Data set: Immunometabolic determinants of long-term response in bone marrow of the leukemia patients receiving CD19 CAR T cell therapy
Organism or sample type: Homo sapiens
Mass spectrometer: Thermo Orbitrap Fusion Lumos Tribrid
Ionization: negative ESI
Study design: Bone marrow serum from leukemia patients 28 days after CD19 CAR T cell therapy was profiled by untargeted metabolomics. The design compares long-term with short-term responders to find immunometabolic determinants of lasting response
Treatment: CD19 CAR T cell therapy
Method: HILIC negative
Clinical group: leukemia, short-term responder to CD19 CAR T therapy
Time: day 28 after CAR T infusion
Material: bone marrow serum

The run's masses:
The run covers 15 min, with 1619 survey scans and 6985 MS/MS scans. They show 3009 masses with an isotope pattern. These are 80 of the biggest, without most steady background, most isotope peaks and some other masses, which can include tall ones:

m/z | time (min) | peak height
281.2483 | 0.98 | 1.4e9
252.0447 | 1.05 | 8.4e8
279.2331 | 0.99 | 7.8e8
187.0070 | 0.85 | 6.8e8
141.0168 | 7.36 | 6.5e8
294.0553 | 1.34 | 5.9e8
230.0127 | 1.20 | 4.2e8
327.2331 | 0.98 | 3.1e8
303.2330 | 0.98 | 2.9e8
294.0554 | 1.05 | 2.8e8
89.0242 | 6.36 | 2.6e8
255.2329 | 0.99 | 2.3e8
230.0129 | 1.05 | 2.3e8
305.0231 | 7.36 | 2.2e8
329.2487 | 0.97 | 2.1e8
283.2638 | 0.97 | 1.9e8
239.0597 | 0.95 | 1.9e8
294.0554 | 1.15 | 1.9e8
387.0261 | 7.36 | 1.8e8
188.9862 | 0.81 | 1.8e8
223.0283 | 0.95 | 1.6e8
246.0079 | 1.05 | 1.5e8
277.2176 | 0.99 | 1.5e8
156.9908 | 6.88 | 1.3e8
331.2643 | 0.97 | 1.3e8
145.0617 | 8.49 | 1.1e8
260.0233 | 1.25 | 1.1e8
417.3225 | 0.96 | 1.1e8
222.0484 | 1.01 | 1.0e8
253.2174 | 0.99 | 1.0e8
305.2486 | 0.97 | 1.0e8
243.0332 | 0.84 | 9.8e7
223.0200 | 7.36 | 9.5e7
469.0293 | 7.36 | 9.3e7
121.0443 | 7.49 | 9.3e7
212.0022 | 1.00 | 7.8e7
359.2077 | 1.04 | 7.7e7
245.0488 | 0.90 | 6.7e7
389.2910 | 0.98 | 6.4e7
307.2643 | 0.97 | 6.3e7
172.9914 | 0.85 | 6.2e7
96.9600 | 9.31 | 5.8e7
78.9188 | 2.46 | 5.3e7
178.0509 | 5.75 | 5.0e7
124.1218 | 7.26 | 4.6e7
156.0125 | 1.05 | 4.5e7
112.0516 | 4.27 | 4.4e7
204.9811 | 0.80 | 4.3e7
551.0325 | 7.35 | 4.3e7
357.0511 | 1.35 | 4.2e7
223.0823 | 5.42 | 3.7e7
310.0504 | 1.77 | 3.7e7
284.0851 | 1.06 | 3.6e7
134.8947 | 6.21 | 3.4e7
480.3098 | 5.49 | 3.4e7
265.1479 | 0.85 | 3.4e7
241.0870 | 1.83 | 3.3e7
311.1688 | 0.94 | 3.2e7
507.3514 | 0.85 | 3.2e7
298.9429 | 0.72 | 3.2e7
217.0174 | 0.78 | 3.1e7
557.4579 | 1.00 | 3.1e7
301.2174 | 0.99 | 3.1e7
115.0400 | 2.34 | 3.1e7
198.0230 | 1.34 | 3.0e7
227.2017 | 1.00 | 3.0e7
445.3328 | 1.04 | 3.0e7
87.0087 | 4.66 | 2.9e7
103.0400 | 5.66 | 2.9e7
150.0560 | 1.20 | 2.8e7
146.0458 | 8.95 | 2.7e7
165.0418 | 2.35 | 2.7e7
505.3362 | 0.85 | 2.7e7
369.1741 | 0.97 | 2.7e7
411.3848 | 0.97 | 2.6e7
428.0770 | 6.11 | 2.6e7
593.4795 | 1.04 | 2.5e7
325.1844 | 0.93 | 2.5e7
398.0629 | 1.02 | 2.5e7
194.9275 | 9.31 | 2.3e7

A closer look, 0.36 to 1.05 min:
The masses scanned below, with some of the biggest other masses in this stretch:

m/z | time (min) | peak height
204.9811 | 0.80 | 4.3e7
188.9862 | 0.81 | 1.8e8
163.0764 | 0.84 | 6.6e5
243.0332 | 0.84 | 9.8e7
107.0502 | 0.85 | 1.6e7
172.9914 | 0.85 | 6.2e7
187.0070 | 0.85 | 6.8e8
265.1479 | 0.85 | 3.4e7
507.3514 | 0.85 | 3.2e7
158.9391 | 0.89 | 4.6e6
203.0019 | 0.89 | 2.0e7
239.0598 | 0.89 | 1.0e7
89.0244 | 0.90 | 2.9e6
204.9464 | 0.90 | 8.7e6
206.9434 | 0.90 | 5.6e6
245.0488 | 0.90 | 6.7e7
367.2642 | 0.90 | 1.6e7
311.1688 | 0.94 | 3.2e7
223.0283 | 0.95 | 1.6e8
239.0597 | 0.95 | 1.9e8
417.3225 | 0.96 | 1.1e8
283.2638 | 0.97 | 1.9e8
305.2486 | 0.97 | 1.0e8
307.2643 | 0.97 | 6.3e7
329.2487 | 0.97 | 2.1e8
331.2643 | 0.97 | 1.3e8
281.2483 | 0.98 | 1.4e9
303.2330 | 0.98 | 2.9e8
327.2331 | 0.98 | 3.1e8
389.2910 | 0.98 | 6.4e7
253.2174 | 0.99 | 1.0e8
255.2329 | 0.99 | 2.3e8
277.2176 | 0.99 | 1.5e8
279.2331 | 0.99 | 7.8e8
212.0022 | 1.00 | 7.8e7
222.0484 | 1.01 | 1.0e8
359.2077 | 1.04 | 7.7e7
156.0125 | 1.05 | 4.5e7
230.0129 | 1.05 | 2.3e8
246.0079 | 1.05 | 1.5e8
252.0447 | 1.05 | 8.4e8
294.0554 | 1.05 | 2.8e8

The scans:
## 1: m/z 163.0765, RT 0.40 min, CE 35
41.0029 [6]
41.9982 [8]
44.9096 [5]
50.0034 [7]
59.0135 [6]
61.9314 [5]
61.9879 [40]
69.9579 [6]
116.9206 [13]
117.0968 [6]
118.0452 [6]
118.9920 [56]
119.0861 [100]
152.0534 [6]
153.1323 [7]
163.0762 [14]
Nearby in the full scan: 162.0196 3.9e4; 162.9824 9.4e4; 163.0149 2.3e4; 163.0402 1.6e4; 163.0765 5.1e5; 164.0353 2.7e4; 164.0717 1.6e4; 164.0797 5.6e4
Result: Composition C10H11O2-; not identified further.

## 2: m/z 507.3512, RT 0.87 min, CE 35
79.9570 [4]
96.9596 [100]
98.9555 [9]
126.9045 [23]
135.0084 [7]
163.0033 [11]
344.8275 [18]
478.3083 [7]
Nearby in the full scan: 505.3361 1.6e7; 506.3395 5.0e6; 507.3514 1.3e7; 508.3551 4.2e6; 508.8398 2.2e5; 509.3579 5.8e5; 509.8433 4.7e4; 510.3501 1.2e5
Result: Ion formula probably C30H51O4S-. A better scan would help confirm this.
Annotated peaks:
96.9596 HO4S-

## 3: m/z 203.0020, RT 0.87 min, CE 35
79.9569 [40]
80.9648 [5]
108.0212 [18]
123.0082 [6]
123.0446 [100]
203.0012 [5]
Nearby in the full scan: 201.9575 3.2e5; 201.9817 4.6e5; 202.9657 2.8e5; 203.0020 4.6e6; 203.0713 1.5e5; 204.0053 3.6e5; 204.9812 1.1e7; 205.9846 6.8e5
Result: Ion C7H7O5S-, likely [M-H]- of C7H8O5S; structure open. Likely class: Organic sulfuric acids and derivatives.
Possible structures for C7H8O5S [M-H]- (probability):
2-Methoxyphenol sulfate, COc1ccccc1OS(=O)(=O)O, p=26%
3-Methoxyphenol sulfate, COc1cccc(OS(=O)(=O)O)c1, p=7%
none of these, p=67%
Annotated peaks:
203.0012 C7H7O5S- (precursor)
123.0446 C7H7O2- (loss of SO3)
108.0212 C6H4O2-•
80.9648 HO3S-

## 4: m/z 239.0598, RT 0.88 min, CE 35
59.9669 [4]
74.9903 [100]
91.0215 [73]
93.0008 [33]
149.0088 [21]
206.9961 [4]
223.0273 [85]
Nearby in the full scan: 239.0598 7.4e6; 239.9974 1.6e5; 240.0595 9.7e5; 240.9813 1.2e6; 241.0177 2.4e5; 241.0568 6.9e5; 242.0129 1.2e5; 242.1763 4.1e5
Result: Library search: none. Ranked ion formulas (unconfirmed): C8H15O6S-, score 0.71. The first would be C8H16O6S as [M-H]-. Assuming C8H15O6S-: peaks explained: 223.0273 C7H11O6S-, 149.0088 C4H5O6-, 93.0008 C2H5O2S-, 91.0215 C3H7OS-, 74.9903 C2H3OS-. Precursor loses C6H10O4 to 93.0008.

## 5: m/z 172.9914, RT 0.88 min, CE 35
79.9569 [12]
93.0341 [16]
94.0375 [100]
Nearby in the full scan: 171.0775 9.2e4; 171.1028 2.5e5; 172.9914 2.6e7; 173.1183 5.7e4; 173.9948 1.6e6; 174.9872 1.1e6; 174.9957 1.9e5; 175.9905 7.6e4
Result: Composition C6H5O4S-; not identified further. Much of the strong signal is not assigned to this ion.

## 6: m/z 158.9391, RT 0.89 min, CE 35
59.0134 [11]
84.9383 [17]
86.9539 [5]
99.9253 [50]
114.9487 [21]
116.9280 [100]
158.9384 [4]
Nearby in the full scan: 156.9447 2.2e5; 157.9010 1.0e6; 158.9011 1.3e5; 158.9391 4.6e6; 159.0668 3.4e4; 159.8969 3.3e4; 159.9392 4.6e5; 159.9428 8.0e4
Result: Reads as inorganic or metal-containing ion.

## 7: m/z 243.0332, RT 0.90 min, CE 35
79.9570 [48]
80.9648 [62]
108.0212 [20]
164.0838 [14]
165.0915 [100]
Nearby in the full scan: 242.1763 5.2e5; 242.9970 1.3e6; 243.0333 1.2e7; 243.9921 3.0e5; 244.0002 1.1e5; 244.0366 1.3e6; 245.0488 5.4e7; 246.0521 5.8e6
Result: Ion formula probably C10H11O5S-.
Possible structures for C10H12O5S [M-H]- (probability):
2-(4-methoxycarbonylphenyl)ethanesulfonic acid, COC(=O)c1ccc(CCS(=O)(=O)O)cc1, p=14%
none of these, p=86%
Annotated peaks:
108.0212 C6H4O2-•
80.9648 HO3S-

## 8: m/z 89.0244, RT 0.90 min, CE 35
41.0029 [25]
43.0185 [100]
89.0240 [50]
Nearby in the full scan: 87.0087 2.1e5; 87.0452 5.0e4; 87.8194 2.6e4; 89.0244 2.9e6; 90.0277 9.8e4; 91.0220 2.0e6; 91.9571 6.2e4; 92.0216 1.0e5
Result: Composition C3H5O3-; not identified further.
Annotated peaks:
89.0240 C3H5O3- (precursor)
43.0185 C2H3O- (loss of CH2O2)
41.0029 C2HO- (loss of CH4O2)

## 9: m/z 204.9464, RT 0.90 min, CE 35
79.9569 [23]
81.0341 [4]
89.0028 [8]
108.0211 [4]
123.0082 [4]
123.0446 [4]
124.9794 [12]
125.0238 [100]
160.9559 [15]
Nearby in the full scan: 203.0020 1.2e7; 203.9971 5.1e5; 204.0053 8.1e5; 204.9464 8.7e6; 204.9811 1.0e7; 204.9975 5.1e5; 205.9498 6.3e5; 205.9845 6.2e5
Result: Composition C7H3Cl2O3-; not identified further. Much of the strong signal is not assigned to this ion. The spectrum may be mixed.

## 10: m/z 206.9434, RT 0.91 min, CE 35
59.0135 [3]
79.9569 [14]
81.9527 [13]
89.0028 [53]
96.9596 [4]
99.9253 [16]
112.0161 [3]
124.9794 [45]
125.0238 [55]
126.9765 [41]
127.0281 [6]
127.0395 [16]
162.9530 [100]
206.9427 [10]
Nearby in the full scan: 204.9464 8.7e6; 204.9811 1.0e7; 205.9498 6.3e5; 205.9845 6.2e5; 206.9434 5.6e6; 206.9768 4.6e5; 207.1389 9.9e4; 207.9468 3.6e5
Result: Composition C7H3Cl2O3-; not identified further. The selected precursor is its M+2 isotope peak.

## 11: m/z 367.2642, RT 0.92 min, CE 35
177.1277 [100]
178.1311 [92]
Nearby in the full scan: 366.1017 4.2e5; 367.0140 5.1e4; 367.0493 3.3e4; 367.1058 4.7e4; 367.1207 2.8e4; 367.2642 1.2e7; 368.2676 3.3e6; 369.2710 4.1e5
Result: Likely 2,2'-Methylenebis(6-tert-butyl-4-ethylphenol), CCc1cc(Cc2cc(CC)cc(C(C)(C)C)c2O)c(O)c(C(C)(C)C)c1 or a close isomer (C25H36O2, [M-H]-). A better scan would help confirm this.
Possible structures for C25H36O2 [M-H]- (probability):
2,2'-Methylenebis(6-tert-butyl-4-ethylphenol), CCc1cc(Cc2cc(CC)cc(C(C)(C)C)c2O)c(O)c(C(C)(C)C)c1, p=27%
none of these, p=73%
Annotated peaks:
177.1277 C12H17O-

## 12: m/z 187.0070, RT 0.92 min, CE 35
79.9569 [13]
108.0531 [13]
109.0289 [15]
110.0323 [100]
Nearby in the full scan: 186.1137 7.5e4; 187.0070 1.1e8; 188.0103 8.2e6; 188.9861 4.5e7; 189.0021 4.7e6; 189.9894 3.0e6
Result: Ion C7H7O4S-, likely [M-H]- of C7H8O4S; structure open. Much of the strong signal is not assigned to this ion.

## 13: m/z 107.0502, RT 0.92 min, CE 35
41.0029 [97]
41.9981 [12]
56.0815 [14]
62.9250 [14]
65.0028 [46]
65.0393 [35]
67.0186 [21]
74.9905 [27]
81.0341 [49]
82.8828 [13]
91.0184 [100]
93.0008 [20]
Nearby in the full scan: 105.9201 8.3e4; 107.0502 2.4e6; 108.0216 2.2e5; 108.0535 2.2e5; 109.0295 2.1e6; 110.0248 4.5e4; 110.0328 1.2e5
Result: Composition C7H7O-; not identified further.
Annotated peaks:
81.0341 C5H5O- (loss of C2H2)
67.0186 C4H3O- (loss of C3H4)
65.0393 C5H5- (loss of C2H2O)
65.0028 C4HO- (loss of C3H6)
41.0029 C2HO- (loss of C5H6)

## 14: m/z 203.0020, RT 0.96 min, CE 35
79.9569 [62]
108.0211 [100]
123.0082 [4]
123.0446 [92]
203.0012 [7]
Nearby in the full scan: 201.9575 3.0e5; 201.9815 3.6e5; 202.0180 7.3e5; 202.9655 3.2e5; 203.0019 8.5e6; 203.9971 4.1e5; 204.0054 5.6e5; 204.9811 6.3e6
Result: Ion C7H7O5S-, likely [M-H]- of C7H8O5S; structure open. Likely class: Organic sulfuric acids and derivatives.
Possible structures for C7H8O5S [M-H]- (probability):
2-Methoxyphenol sulfate, COc1ccccc1OS(=O)(=O)O, p=26%
3-Methoxyphenol sulfate, COc1cccc(OS(=O)(=O)O)c1, p=7%
none of these, p=67%
Annotated peaks:
203.0012 C7H7O5S- (precursor)
123.0446 C7H7O2- (loss of SO3)
108.0211 C6H4O2-•

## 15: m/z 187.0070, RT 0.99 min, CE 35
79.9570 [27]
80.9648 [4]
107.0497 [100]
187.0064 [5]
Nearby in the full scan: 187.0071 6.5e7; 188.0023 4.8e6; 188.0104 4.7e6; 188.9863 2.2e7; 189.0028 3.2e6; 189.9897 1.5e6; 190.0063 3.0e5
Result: Ion C7H7O4S-, likely [M-H]- of C7H8O4S; structure open. Likely class: Organic sulfuric acids and derivatives.
Possible structures for C7H8O4S [M-H]- (probability):
p-Cresol sulfate, Cc1ccc(OS(=O)(=O)O)cc1, p=47%
o-cresol sulfate, Cc1ccccc1OS(=O)(=O)O, p=5%
none of these, p=48%
Annotated peaks:
187.0064 C7H7O4S- (precursor)
107.0497 C7H7O- (loss of SO3)
80.9648 HO3S-

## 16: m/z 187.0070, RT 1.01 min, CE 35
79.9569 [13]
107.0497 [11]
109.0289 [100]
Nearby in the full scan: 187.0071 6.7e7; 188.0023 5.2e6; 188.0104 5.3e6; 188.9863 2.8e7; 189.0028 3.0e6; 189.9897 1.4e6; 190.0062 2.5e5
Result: Ion C7H7O4S-, likely [M-H]- of C7H8O4S; structure open.
Possible structures for C7H8O4S [M-H]- (probability):
o-cresol sulfate, Cc1ccccc1OS(=O)(=O)O, p=6%
p-Cresol sulfate, Cc1ccc(OS(=O)(=O)O)cc1, p=5%
none of these, p=89%
Annotated peaks:
109.0289 C6H5O2- (loss of CH2O2S)
107.0497 C7H7O- (loss of SO3)

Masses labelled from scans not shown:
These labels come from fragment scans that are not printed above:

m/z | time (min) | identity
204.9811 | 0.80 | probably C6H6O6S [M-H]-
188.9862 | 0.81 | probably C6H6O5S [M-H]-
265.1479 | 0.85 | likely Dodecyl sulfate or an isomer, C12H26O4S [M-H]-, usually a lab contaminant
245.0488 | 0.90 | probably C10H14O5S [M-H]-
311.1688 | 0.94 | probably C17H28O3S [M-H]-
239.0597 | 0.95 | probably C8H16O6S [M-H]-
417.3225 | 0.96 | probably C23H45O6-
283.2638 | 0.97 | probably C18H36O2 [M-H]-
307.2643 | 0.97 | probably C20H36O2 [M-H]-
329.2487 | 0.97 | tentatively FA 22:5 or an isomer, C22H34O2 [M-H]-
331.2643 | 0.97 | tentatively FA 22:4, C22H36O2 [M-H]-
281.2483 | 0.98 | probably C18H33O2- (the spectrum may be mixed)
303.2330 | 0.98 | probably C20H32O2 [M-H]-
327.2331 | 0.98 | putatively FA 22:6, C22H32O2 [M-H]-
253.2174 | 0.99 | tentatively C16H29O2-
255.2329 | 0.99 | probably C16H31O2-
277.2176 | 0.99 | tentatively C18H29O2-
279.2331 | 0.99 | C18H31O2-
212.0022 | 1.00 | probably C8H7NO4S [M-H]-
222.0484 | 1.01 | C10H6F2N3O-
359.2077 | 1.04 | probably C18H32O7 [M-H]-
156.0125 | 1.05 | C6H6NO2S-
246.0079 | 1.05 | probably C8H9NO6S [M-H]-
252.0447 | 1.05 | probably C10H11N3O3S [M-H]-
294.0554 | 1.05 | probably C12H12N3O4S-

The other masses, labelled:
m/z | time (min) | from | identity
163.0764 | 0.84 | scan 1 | probably C10H11O2-
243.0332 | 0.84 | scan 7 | tentatively C10H11O5S-
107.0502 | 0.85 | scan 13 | C7H7O-
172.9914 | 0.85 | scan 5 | probably C6H5O4S- (the spectrum may be mixed)
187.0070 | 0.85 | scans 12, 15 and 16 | probably C7H8O4S [M-H]- (the spectrum may be mixed)
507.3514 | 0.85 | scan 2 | tentatively C30H51O4S-
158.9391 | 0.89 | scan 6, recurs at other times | probably an inorganic or metal-containing ion (perhaps background, or a peak's tail)
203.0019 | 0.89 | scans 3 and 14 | probably C7H8O5S [M-H]-
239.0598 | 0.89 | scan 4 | unlabelled
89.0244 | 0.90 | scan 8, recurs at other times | C3H5O3- (perhaps background, or a peak's tail)
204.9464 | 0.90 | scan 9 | probably C7H3Cl2O3- (the spectrum may be mixed)
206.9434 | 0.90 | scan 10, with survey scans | probably an isotope peak of 204.9464
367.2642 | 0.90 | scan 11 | likely 2,2'-Methylenebis(6-tert-butyl-4-ethylphenol) or an isomer, C25H36O2 [M-H]-, usually a lab contaminant
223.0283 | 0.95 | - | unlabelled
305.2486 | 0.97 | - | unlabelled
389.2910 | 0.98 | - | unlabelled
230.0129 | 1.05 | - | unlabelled